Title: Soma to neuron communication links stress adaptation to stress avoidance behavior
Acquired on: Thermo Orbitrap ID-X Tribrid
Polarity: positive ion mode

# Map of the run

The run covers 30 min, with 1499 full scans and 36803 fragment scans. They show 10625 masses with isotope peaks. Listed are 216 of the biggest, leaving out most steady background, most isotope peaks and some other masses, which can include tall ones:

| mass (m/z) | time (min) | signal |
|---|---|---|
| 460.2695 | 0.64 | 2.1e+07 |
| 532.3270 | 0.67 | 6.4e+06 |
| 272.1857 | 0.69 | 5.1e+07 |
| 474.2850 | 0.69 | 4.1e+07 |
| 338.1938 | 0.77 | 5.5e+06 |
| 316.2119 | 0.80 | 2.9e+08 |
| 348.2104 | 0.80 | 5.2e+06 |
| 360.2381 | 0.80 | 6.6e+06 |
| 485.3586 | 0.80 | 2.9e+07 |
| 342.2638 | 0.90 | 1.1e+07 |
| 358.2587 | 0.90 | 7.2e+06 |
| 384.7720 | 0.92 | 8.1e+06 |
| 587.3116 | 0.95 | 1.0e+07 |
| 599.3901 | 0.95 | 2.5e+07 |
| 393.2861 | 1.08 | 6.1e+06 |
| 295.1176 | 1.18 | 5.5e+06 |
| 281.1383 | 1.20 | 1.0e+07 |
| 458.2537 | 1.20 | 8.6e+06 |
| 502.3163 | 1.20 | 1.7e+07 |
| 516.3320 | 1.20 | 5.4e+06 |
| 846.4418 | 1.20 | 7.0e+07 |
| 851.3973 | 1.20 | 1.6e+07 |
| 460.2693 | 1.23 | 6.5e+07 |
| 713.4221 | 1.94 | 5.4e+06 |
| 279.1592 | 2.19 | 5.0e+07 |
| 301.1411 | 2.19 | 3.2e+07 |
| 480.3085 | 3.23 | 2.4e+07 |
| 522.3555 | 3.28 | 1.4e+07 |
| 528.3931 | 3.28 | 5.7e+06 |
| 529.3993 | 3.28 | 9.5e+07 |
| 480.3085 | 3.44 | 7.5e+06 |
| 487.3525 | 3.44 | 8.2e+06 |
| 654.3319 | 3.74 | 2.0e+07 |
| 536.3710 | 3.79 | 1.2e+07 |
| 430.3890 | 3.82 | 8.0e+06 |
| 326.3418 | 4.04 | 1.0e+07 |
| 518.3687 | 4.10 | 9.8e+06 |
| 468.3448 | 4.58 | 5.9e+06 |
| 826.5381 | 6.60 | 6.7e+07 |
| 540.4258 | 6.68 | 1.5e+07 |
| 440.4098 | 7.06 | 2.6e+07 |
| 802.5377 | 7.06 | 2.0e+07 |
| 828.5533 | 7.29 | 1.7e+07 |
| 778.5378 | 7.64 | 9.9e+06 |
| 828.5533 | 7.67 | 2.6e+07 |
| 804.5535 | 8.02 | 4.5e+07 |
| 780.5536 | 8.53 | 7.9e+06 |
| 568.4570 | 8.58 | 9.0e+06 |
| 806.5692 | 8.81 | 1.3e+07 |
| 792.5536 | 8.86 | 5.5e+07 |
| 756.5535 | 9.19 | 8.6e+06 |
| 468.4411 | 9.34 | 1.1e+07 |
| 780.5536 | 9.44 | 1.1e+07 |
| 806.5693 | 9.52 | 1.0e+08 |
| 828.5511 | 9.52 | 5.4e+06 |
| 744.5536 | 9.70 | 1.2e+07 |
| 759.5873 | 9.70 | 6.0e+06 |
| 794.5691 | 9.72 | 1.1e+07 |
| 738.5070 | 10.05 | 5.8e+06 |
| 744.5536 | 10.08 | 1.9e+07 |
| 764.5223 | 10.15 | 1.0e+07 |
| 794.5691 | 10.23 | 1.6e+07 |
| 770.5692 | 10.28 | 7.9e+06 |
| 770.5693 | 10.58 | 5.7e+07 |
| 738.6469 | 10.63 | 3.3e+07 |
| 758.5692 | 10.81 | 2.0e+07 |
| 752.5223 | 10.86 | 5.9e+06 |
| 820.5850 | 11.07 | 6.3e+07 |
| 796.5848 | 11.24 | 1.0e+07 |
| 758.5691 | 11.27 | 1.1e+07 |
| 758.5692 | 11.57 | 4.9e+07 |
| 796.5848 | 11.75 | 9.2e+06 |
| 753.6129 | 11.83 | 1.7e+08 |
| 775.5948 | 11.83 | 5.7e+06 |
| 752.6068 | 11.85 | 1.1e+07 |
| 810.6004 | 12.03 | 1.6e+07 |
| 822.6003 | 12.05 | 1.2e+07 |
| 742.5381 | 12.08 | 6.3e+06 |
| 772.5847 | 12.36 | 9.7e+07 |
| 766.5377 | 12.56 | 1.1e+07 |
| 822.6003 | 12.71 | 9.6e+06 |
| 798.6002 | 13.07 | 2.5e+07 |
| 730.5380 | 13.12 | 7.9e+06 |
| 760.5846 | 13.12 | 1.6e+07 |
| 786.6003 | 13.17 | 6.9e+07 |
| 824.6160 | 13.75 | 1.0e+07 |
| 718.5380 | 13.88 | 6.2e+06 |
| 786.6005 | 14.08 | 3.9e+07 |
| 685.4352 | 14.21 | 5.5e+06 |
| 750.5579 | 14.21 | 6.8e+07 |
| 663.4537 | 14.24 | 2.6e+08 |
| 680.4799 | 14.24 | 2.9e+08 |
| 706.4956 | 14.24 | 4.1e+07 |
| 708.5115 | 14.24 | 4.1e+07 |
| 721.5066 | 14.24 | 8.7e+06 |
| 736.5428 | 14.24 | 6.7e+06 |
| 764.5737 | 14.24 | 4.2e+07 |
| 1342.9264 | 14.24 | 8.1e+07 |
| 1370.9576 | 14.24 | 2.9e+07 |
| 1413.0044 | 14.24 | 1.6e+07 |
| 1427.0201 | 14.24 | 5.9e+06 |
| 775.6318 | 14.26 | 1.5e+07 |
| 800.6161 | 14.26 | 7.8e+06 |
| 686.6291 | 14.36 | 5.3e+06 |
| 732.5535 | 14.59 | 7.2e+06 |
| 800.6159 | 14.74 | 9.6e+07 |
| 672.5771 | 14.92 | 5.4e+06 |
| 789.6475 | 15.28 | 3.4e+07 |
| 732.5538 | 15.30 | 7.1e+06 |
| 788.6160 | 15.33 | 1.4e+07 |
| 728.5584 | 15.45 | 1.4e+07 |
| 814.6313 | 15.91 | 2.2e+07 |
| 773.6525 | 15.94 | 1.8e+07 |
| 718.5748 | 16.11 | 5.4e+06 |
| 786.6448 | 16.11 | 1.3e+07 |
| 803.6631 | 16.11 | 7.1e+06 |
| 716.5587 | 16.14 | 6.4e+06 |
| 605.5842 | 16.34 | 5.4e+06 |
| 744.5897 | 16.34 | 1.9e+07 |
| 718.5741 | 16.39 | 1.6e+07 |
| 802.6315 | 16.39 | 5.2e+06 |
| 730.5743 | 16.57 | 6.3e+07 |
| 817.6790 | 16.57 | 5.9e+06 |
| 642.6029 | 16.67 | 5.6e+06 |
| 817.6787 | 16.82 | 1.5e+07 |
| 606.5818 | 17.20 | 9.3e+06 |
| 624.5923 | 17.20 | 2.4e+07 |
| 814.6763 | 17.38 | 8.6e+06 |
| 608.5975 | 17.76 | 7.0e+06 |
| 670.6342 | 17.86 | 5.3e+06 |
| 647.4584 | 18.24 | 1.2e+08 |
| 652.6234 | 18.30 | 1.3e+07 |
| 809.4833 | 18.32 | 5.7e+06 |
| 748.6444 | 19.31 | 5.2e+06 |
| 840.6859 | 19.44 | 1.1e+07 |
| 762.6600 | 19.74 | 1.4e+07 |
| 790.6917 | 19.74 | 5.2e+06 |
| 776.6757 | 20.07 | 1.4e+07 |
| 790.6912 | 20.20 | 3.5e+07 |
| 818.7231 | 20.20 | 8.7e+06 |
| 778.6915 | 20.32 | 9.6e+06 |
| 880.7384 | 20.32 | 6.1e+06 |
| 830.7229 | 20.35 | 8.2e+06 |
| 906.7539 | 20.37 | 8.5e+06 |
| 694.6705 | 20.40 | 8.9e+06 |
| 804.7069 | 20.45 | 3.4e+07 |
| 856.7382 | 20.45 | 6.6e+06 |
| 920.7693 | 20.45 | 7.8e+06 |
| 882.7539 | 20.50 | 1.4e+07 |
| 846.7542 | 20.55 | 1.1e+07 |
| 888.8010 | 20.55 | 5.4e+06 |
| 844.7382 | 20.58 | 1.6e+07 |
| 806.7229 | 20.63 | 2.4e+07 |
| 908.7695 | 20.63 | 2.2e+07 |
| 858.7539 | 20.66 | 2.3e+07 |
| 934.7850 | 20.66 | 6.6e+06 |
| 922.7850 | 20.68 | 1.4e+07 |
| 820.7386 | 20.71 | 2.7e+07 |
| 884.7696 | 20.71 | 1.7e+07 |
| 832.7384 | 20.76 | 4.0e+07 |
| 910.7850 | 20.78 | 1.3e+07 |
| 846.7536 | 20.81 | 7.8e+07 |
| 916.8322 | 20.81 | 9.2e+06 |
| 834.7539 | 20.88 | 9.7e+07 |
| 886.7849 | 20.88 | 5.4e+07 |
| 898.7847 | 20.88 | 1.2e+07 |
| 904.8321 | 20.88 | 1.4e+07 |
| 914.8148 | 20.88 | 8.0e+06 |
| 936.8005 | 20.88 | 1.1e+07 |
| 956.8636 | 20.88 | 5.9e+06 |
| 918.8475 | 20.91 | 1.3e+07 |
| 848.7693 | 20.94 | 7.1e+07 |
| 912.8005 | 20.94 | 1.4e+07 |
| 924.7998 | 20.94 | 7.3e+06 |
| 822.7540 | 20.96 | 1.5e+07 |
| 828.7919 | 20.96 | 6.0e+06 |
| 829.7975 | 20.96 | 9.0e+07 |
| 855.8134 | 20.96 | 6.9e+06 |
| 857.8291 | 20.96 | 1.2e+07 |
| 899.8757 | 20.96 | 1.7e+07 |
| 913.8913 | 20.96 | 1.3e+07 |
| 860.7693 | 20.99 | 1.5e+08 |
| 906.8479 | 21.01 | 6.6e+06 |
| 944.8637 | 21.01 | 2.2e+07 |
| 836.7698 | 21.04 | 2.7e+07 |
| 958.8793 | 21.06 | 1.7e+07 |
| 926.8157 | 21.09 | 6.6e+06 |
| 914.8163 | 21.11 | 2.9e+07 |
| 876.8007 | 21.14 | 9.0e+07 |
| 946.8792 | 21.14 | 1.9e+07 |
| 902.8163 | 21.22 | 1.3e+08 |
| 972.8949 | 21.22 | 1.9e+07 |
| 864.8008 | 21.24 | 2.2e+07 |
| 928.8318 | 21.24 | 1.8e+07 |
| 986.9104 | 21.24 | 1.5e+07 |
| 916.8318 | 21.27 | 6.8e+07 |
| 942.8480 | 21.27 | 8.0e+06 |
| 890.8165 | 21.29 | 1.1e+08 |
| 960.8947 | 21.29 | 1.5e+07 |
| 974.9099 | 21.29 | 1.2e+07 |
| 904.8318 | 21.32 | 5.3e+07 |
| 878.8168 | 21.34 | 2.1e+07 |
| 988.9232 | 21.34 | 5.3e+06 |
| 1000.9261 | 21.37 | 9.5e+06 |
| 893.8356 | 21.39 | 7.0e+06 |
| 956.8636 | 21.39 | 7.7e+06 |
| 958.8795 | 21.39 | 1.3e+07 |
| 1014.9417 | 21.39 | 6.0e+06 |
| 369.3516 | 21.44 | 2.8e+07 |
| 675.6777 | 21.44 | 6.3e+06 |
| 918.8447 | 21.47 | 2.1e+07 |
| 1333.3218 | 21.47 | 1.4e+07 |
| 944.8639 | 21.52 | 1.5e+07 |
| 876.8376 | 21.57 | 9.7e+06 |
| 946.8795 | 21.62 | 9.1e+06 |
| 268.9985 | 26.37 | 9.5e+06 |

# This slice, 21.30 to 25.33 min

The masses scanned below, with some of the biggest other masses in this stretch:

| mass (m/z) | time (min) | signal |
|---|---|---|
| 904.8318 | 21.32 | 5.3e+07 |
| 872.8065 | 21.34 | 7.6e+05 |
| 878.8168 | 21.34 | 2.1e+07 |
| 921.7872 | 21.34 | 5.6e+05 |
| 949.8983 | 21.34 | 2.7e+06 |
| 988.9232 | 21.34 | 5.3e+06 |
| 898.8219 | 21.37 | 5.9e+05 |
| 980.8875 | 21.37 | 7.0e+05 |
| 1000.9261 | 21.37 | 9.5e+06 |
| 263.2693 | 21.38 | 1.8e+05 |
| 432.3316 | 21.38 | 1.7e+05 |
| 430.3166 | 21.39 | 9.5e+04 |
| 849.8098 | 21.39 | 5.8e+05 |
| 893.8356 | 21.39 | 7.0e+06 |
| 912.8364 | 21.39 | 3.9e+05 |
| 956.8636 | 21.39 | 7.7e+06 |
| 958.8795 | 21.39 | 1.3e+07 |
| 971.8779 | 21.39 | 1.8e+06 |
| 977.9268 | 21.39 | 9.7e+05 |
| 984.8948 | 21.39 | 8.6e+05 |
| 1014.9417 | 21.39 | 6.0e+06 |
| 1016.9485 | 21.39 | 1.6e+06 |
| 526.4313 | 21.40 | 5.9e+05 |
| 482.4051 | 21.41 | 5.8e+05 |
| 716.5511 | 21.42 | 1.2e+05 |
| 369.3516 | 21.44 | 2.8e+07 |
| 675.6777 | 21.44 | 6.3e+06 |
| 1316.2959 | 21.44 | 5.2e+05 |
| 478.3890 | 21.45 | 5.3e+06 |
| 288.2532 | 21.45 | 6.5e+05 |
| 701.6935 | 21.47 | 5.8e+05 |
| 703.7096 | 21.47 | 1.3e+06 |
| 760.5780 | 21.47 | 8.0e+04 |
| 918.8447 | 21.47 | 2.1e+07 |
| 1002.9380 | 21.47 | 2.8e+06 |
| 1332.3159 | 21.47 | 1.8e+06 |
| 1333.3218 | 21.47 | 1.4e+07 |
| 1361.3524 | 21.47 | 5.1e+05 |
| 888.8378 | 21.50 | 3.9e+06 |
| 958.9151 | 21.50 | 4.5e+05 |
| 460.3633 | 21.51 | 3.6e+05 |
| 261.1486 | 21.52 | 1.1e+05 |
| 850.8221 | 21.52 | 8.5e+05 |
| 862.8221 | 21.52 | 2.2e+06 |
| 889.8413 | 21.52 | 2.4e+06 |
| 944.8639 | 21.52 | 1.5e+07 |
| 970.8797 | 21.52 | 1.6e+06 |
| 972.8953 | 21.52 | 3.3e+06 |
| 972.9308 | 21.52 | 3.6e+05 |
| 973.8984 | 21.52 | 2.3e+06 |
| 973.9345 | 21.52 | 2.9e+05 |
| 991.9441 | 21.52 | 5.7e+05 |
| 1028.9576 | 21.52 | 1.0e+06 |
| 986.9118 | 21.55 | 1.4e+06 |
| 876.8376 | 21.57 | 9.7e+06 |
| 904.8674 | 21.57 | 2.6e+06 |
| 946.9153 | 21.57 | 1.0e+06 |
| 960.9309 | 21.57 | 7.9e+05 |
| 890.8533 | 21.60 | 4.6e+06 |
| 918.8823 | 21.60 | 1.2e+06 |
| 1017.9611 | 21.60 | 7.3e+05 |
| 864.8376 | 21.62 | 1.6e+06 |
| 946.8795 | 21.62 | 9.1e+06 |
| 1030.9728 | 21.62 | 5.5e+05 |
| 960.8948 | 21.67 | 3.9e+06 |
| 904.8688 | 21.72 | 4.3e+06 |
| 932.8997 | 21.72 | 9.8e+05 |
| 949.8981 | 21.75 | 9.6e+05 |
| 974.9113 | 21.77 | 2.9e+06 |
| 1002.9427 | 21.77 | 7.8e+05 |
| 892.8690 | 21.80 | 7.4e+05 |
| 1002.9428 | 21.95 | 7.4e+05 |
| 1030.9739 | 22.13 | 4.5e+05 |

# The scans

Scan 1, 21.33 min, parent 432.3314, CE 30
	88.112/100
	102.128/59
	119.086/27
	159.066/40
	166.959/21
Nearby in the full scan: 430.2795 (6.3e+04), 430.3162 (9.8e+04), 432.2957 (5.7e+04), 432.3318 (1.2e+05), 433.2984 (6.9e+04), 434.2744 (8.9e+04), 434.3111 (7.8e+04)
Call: Tentative composition C23H46NO6+. A better scan would help confirm this.
Assigned peaks: 159.066 C7H11O4+ | 119.086 C9H11+ | 102.128 C6H16N+ | 88.112 C5H14N+

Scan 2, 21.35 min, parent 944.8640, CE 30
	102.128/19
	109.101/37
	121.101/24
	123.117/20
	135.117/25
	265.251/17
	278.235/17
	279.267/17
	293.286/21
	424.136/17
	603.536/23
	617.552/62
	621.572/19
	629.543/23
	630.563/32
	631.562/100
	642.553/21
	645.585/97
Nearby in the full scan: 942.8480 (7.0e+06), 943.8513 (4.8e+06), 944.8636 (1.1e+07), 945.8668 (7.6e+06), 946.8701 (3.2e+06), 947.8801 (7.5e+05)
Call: Ion formula C60H114NO6+; adduct and structure open.

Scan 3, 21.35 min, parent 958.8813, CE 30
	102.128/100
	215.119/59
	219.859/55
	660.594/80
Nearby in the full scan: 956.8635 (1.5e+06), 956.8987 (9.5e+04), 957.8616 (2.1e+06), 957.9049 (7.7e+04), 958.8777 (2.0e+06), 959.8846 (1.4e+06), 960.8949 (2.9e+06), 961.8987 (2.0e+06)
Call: Ion formula C61H116NO6+; adduct and structure open. A better scan would help confirm this.

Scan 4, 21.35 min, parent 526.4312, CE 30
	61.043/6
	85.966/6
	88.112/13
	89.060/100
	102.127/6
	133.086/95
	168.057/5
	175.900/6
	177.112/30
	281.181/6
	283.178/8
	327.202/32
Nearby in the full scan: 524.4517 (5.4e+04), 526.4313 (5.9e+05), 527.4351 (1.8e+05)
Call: Ion C27H60NO8+, likely [M+NH4]+ of C27H56O8; structure open. Class: Organooxygen compounds.
Candidates for C27H56O8 [M+NH4]+, with the chance of each: CCCCCCCCCCCCCOCCOCCOCCOCCOCCOCCOCCO 0.19 | CCCCCCCCCCCC(C)OCCOCCOCCOCCOCCOCCOCCO (in silico) 0.10 | none of these 0.71

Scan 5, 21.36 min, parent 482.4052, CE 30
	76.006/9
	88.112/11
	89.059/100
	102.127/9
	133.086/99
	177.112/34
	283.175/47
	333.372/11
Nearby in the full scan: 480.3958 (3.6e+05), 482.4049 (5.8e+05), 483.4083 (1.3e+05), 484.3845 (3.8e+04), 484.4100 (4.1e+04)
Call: Ion C25H56NO7+, likely [M+NH4]+ of C25H52O7; structure open. Class: Organooxygen compounds.
Candidates for C25H52O7 [M+NH4]+, with the chance of each: CCCCCCCCCCCCCOCCOCCOCCOCCOCCOCCO 0.28 | CCCCCCCCCCCC(C)OCCOCCOCCOCCOCCOCCO (in silico) 0.06 | none of these 0.66
Assigned peaks: 283.175 C12H27O7+

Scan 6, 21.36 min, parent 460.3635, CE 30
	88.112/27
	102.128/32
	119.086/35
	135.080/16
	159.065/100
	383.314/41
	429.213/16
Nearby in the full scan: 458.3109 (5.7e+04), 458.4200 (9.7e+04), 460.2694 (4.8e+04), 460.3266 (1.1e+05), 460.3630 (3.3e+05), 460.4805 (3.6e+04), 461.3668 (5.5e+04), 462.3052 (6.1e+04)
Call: Ion formula C25H50NO6+; adduct and structure open.
Assigned peaks: 383.314 C23H43O4+ (loss of C2H7NO2) | 159.065 C7H11O4+ | 135.080 C9H11O+ | 119.086 C9H11+

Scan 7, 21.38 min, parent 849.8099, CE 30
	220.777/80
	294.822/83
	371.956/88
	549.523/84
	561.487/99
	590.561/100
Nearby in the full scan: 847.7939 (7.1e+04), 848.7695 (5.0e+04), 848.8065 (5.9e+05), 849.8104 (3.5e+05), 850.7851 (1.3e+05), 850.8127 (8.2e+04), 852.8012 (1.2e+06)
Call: Tentative composition C54H106NO5+. What was isolated is the M+1 isotope of that ion.

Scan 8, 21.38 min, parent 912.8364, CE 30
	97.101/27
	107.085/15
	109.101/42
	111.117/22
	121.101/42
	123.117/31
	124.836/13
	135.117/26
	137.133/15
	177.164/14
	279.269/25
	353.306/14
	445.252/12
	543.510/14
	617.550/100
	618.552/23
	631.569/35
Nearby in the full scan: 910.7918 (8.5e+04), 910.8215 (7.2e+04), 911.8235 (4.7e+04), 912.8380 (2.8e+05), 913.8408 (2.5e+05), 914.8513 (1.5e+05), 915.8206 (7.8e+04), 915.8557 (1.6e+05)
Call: Tentative composition C59H110NO5+. A better scan would help confirm this.
Assigned peaks: 617.550 C40H73O4+ | 279.269 C19H35O+ | 177.164 C13H21+ | 135.117 C10H15+ | 123.117 C9H15+ | 121.101 C9H13+ | 111.117 C8H15+ | 109.101 C8H13+ | 107.085 C8H11+ | 97.101 C7H13+

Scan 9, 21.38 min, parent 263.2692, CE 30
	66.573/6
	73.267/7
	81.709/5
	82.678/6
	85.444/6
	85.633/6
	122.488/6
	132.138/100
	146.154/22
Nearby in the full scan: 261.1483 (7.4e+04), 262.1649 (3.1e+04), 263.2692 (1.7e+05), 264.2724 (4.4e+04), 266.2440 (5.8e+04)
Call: Tentative composition C14H35N2O2+. A better scan would help confirm this.
Assigned peaks: 146.154 C8H20NO+ | 132.138 C7H18NO+

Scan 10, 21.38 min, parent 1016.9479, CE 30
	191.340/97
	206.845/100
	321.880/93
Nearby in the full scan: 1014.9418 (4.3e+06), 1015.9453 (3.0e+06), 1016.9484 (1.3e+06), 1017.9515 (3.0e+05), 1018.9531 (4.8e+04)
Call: Tentative composition C65H124NO6+. What was isolated is the M+2 isotope of that ion.

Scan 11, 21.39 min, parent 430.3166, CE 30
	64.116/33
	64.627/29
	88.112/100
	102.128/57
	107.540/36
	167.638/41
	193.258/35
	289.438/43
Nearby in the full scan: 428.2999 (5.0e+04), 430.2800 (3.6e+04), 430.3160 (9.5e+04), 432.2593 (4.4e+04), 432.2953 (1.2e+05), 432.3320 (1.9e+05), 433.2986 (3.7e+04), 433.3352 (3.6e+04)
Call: Tentative composition C23H44NO6+. Much of the strong signal is not assigned to this ion.

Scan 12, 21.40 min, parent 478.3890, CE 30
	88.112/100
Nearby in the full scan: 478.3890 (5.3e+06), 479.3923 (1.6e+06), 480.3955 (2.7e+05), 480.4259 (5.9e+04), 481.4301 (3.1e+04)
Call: Ion formula C29H52NO4+; adduct and structure open. Class: Steroids and steroid derivatives. A better scan would help confirm this.
Assigned peaks: 88.112 C5H14N+

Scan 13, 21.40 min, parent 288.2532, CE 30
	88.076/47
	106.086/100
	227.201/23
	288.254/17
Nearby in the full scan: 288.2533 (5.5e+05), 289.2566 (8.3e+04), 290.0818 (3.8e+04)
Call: [M+H]+ of C16H33NO3: Lauryl diethanolamide, CCCCCCCCCCCC(=O)N(CCO)CCO, or an isomer much like it. Class: Fatty Acyls.
Candidates for C16H33NO3 [M+H]+, with the chance of each: Lauryl diethanolamide, CCCCCCCCCCCC(=O)N(CCO)CCO 0.16 | none of these 0.84
Assigned peaks: 288.254 precursor | 227.201 C14H27O2+ (loss of C2H7NO) | 106.086 C4H12NO2+ | 88.076 C4H10NO+

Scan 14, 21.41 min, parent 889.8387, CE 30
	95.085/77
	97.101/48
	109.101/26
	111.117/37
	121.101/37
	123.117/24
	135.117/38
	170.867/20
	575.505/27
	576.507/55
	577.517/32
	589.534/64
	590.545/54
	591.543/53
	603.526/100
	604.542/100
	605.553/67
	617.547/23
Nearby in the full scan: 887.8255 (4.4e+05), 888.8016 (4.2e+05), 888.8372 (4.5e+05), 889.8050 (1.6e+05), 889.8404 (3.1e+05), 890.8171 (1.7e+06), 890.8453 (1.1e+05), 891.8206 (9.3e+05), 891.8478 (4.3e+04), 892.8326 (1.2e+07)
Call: Ion formula C57H110NO5+; adduct and structure open. What was isolated is the M+1 isotope of that ion.

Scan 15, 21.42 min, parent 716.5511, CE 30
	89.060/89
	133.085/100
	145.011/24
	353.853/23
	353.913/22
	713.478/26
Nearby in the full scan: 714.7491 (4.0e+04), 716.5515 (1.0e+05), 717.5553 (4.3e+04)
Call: Tentative composition C36H78NO12+.
Assigned peaks: 133.085 C6H13O3+ | 89.060 C4H9O2+

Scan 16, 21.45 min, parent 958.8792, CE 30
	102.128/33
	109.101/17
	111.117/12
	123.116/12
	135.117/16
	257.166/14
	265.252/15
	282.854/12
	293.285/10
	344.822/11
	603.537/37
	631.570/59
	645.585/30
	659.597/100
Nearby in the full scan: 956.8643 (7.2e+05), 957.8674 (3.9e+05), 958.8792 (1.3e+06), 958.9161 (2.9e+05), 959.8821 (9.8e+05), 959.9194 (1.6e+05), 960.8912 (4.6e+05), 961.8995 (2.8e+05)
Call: Ion formula C61H116NO6+; adduct and structure open. Class: Glycerolipids.
Assigned peaks: 659.597 C43H79O4+ | 265.252 C18H33O+ | 135.117 C10H15+ | 123.116 C9H15+ | 111.117 C8H15+ | 109.101 C8H13+

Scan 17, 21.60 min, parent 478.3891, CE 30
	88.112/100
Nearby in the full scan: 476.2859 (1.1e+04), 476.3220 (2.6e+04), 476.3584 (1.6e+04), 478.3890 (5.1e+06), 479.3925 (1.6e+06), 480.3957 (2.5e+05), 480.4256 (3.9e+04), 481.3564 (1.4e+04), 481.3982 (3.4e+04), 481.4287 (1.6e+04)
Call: Ion formula C29H52NO4+; adduct and structure open. Class: Steroids and steroid derivatives.
Assigned peaks: 88.112 C5H14N+

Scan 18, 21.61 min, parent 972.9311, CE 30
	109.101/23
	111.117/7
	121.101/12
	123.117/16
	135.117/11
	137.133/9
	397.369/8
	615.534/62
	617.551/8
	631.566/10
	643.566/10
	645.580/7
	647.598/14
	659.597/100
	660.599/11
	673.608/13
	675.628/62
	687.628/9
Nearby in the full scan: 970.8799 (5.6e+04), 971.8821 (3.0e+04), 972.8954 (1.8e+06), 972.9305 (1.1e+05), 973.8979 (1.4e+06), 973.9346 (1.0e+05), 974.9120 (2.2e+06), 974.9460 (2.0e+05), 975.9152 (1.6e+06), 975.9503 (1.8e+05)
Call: Tentative composition C63H122NO5+. Another ion of the same compound would help confirm this. The spectrum may be mixed.
Assigned peaks: 687.628 C45H83O4+ | 675.628 C44H83O4+ | 659.597 C43H79O4+ | 647.598 C42H79O4+ | 645.580 C42H77O4+ | 631.566 C41H75O4+ | 137.133 C10H17+ | 135.117 C10H15+ | 123.117 C9H15+ | 121.101 C9H13+ | 111.117 C8H15+ | 109.101 C8H13+

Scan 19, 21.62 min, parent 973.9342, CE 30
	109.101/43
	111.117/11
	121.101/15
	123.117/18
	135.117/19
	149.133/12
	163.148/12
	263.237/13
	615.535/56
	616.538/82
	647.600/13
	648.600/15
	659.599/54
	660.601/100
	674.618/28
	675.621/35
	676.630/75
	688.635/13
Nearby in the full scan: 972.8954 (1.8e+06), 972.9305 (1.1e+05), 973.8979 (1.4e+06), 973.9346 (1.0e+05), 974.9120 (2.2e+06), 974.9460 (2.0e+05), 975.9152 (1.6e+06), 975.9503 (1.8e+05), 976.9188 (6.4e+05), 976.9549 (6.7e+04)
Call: Low-mass fragments fit 163.148 C12H19+, 123.117 C9H15+, 121.101 C9H13+, 111.117 C8H15+, 109.101 C8H13+. The spectrum may be mixed.

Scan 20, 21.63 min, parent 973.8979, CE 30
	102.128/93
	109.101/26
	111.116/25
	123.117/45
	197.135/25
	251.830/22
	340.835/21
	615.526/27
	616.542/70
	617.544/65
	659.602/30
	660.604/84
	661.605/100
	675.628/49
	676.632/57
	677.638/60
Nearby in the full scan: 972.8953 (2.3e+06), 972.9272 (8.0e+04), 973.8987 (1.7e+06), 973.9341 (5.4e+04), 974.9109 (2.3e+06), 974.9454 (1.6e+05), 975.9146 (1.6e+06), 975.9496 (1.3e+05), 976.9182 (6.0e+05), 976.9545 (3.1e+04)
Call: Ion formula C62H118NO6+; adduct and structure open. What was isolated is the M+1 isotope of that ion.

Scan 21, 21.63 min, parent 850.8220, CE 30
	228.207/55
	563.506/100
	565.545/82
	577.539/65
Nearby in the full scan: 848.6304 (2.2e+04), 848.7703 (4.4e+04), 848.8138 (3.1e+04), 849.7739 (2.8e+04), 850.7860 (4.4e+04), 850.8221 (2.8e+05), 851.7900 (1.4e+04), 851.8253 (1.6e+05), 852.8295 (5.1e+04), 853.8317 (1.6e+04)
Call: Tentative composition C54H108NO5+.

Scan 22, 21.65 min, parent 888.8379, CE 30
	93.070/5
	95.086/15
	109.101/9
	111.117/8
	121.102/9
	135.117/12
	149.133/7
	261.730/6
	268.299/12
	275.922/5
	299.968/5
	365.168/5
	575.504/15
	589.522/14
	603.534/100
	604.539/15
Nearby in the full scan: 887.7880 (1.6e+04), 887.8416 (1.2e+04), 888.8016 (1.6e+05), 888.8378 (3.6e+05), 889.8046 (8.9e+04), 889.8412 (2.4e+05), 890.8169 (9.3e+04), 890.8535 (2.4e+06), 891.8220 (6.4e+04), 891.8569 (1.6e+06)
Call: Tentative composition C57H110NO5+.
Assigned peaks: 603.534 C39H71O4+ | 575.504 C37H67O4+ | 268.299 C18H38N+ | 149.133 C11H17+ | 135.117 C10H15+ | 121.102 C9H13+ | 111.117 C8H15+ | 109.101 C8H13+ | 95.086 C7H11+ | 93.070 C7H9+

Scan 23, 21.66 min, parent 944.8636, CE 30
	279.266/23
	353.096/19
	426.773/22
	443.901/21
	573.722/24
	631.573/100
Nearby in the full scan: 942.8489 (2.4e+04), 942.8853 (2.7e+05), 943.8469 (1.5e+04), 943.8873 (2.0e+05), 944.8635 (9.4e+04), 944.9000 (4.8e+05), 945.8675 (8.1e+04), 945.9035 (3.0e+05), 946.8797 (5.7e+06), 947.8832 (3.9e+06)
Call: Tentative composition C60H114NO6+. The spectrum may be mixed.

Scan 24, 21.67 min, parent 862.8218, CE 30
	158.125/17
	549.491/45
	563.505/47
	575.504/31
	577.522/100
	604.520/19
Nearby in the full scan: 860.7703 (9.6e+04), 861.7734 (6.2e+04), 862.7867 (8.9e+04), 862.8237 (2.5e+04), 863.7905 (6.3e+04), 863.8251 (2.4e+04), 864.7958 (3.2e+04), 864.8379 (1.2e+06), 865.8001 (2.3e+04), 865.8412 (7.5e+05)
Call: Tentative composition C55H108NO5+. The spectrum may be mixed.

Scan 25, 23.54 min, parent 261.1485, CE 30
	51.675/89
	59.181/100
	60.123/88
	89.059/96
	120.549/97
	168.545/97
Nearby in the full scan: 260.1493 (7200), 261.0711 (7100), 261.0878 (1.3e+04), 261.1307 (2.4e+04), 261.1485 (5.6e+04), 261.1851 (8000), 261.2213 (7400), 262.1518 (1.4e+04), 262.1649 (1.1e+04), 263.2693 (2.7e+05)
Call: Ion formula C16H21O3+; adduct and structure open. Another ion of the same compound would help confirm this. Much of the strong signal is not assigned to this ion. The spectrum may be mixed.

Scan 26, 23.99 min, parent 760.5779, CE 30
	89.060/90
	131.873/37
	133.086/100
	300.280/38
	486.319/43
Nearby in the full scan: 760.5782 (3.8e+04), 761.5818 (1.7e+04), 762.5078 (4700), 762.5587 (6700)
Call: Ion C38H82NO13+, likely [M+NH4]+ of C38H78O13; structure open.
Candidates for C38H78O13 [M+NH4]+, with the chance of each: CCCCCCCCCCCCCCOCCOCCOCCOCCOCCOCCOCCOCCOCCOCCOCCOCCO 0.18 | CCCCCCCCOCCOCCOCCOCCOCCOCCOCCOCCOCCOCCOCCOCCOCCCCCC 0.05 | CCCCCCCOCCOCCOCCOCCOCCOCCOCCOCCOCCOCCOCCOCCOCCCCCCC 0.05 | none of these 0.72
Assigned peaks: 300.280 C22H36+• | 133.086 C6H13O3+ | 89.060 C4H9O2+

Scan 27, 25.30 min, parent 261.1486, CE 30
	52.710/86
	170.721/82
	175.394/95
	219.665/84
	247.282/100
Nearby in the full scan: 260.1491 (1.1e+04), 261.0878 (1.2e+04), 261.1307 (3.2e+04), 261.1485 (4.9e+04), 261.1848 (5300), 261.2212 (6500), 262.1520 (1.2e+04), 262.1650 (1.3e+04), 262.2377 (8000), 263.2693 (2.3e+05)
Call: Ion formula C16H21O3+; adduct and structure open. Another ion of the same compound would help confirm this. Much of the strong signal is not assigned to this ion. The spectrum may be mixed.

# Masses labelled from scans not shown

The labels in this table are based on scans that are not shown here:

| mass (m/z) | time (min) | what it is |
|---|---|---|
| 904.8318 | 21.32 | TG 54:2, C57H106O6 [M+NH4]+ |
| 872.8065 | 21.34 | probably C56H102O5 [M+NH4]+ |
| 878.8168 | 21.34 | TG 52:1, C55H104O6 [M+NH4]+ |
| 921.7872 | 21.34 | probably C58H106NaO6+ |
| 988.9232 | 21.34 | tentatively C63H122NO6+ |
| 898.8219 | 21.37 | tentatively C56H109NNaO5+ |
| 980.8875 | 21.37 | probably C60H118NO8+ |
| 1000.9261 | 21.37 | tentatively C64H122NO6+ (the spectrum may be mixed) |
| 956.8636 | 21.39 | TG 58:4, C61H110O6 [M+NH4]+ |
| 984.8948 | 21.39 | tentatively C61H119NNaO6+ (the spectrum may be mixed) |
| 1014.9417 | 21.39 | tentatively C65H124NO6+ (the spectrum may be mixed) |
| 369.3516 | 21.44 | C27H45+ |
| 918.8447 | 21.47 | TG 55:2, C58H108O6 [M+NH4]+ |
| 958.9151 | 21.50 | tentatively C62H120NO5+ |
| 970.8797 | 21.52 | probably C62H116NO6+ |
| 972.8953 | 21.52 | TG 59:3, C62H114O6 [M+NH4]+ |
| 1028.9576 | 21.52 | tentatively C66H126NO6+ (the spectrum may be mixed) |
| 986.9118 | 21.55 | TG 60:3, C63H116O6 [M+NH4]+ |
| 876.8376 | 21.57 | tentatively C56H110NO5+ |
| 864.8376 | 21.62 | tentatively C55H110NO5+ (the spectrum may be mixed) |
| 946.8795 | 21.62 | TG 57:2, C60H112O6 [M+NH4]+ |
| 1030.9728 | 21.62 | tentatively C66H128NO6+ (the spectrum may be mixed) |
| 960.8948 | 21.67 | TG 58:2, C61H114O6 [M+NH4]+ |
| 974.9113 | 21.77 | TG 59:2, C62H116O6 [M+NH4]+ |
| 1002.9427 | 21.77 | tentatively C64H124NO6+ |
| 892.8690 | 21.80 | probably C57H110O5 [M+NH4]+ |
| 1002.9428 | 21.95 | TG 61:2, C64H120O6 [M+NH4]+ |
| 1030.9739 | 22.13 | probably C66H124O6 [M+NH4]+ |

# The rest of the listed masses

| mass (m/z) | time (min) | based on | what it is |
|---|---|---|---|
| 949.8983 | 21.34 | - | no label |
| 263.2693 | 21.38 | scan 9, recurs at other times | tentatively C14H35N2O2+ (perhaps background, or a peak's tail) |
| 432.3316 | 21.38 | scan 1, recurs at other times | tentatively C23H46NO6+ (perhaps background, or a peak's tail) |
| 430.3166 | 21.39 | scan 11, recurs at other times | tentatively C23H44NO6+ (the spectrum may be mixed) (perhaps background, or a peak's tail) |
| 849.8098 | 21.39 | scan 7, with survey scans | probably an isotope peak of 848.8063 |
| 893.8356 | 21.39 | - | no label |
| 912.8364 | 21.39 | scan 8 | tentatively C59H110NO5+ |
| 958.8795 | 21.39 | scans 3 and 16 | probably C61H116NO6+ |
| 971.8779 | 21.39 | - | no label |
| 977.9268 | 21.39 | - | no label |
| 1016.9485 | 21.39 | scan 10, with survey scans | probably an isotope peak of 1014.9417 |
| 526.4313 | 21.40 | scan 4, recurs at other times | probably C27H56O8 [M+NH4]+ (perhaps background, or a peak's tail) |
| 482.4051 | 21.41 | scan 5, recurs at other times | probably C25H52O7 [M+NH4]+ (perhaps background, or a peak's tail) |
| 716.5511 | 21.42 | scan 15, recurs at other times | tentatively C36H78NO12+ (perhaps background, or a peak's tail) |
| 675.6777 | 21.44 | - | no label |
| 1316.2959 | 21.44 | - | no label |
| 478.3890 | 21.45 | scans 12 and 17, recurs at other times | probably C29H52NO4+ (perhaps background, or a peak's tail) |
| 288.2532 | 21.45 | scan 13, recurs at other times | Lauryl diethanolamide or an isomer, C16H33NO3 [M+H]+, usually a lab contaminant (perhaps background, or a peak's tail) |
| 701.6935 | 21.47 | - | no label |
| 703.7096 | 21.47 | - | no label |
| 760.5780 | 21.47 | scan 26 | probably C38H78O13 [M+NH4]+ |
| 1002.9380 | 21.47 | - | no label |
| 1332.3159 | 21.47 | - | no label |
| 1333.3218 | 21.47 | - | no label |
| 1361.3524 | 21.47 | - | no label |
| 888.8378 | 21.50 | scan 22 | tentatively C57H110NO5+ |
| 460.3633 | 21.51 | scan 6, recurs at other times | C25H50NO6+ (perhaps background, or a peak's tail) |
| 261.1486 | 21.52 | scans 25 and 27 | probably C16H21O3+ (the spectrum may be mixed) |
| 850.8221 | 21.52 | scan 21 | tentatively C54H108NO5+ |
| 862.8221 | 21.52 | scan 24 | tentatively C55H108NO5+ (the spectrum may be mixed) |
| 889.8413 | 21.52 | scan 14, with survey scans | probably an isotope peak of 888.8378 |
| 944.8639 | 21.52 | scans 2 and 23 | probably C60H114NO6+ |
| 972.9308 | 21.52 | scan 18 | tentatively C63H122NO5+ (the spectrum may be mixed) |
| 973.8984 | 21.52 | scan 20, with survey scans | probably an isotope peak of 972.8953 |
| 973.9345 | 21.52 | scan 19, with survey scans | probably an isotope peak of 972.9308 |
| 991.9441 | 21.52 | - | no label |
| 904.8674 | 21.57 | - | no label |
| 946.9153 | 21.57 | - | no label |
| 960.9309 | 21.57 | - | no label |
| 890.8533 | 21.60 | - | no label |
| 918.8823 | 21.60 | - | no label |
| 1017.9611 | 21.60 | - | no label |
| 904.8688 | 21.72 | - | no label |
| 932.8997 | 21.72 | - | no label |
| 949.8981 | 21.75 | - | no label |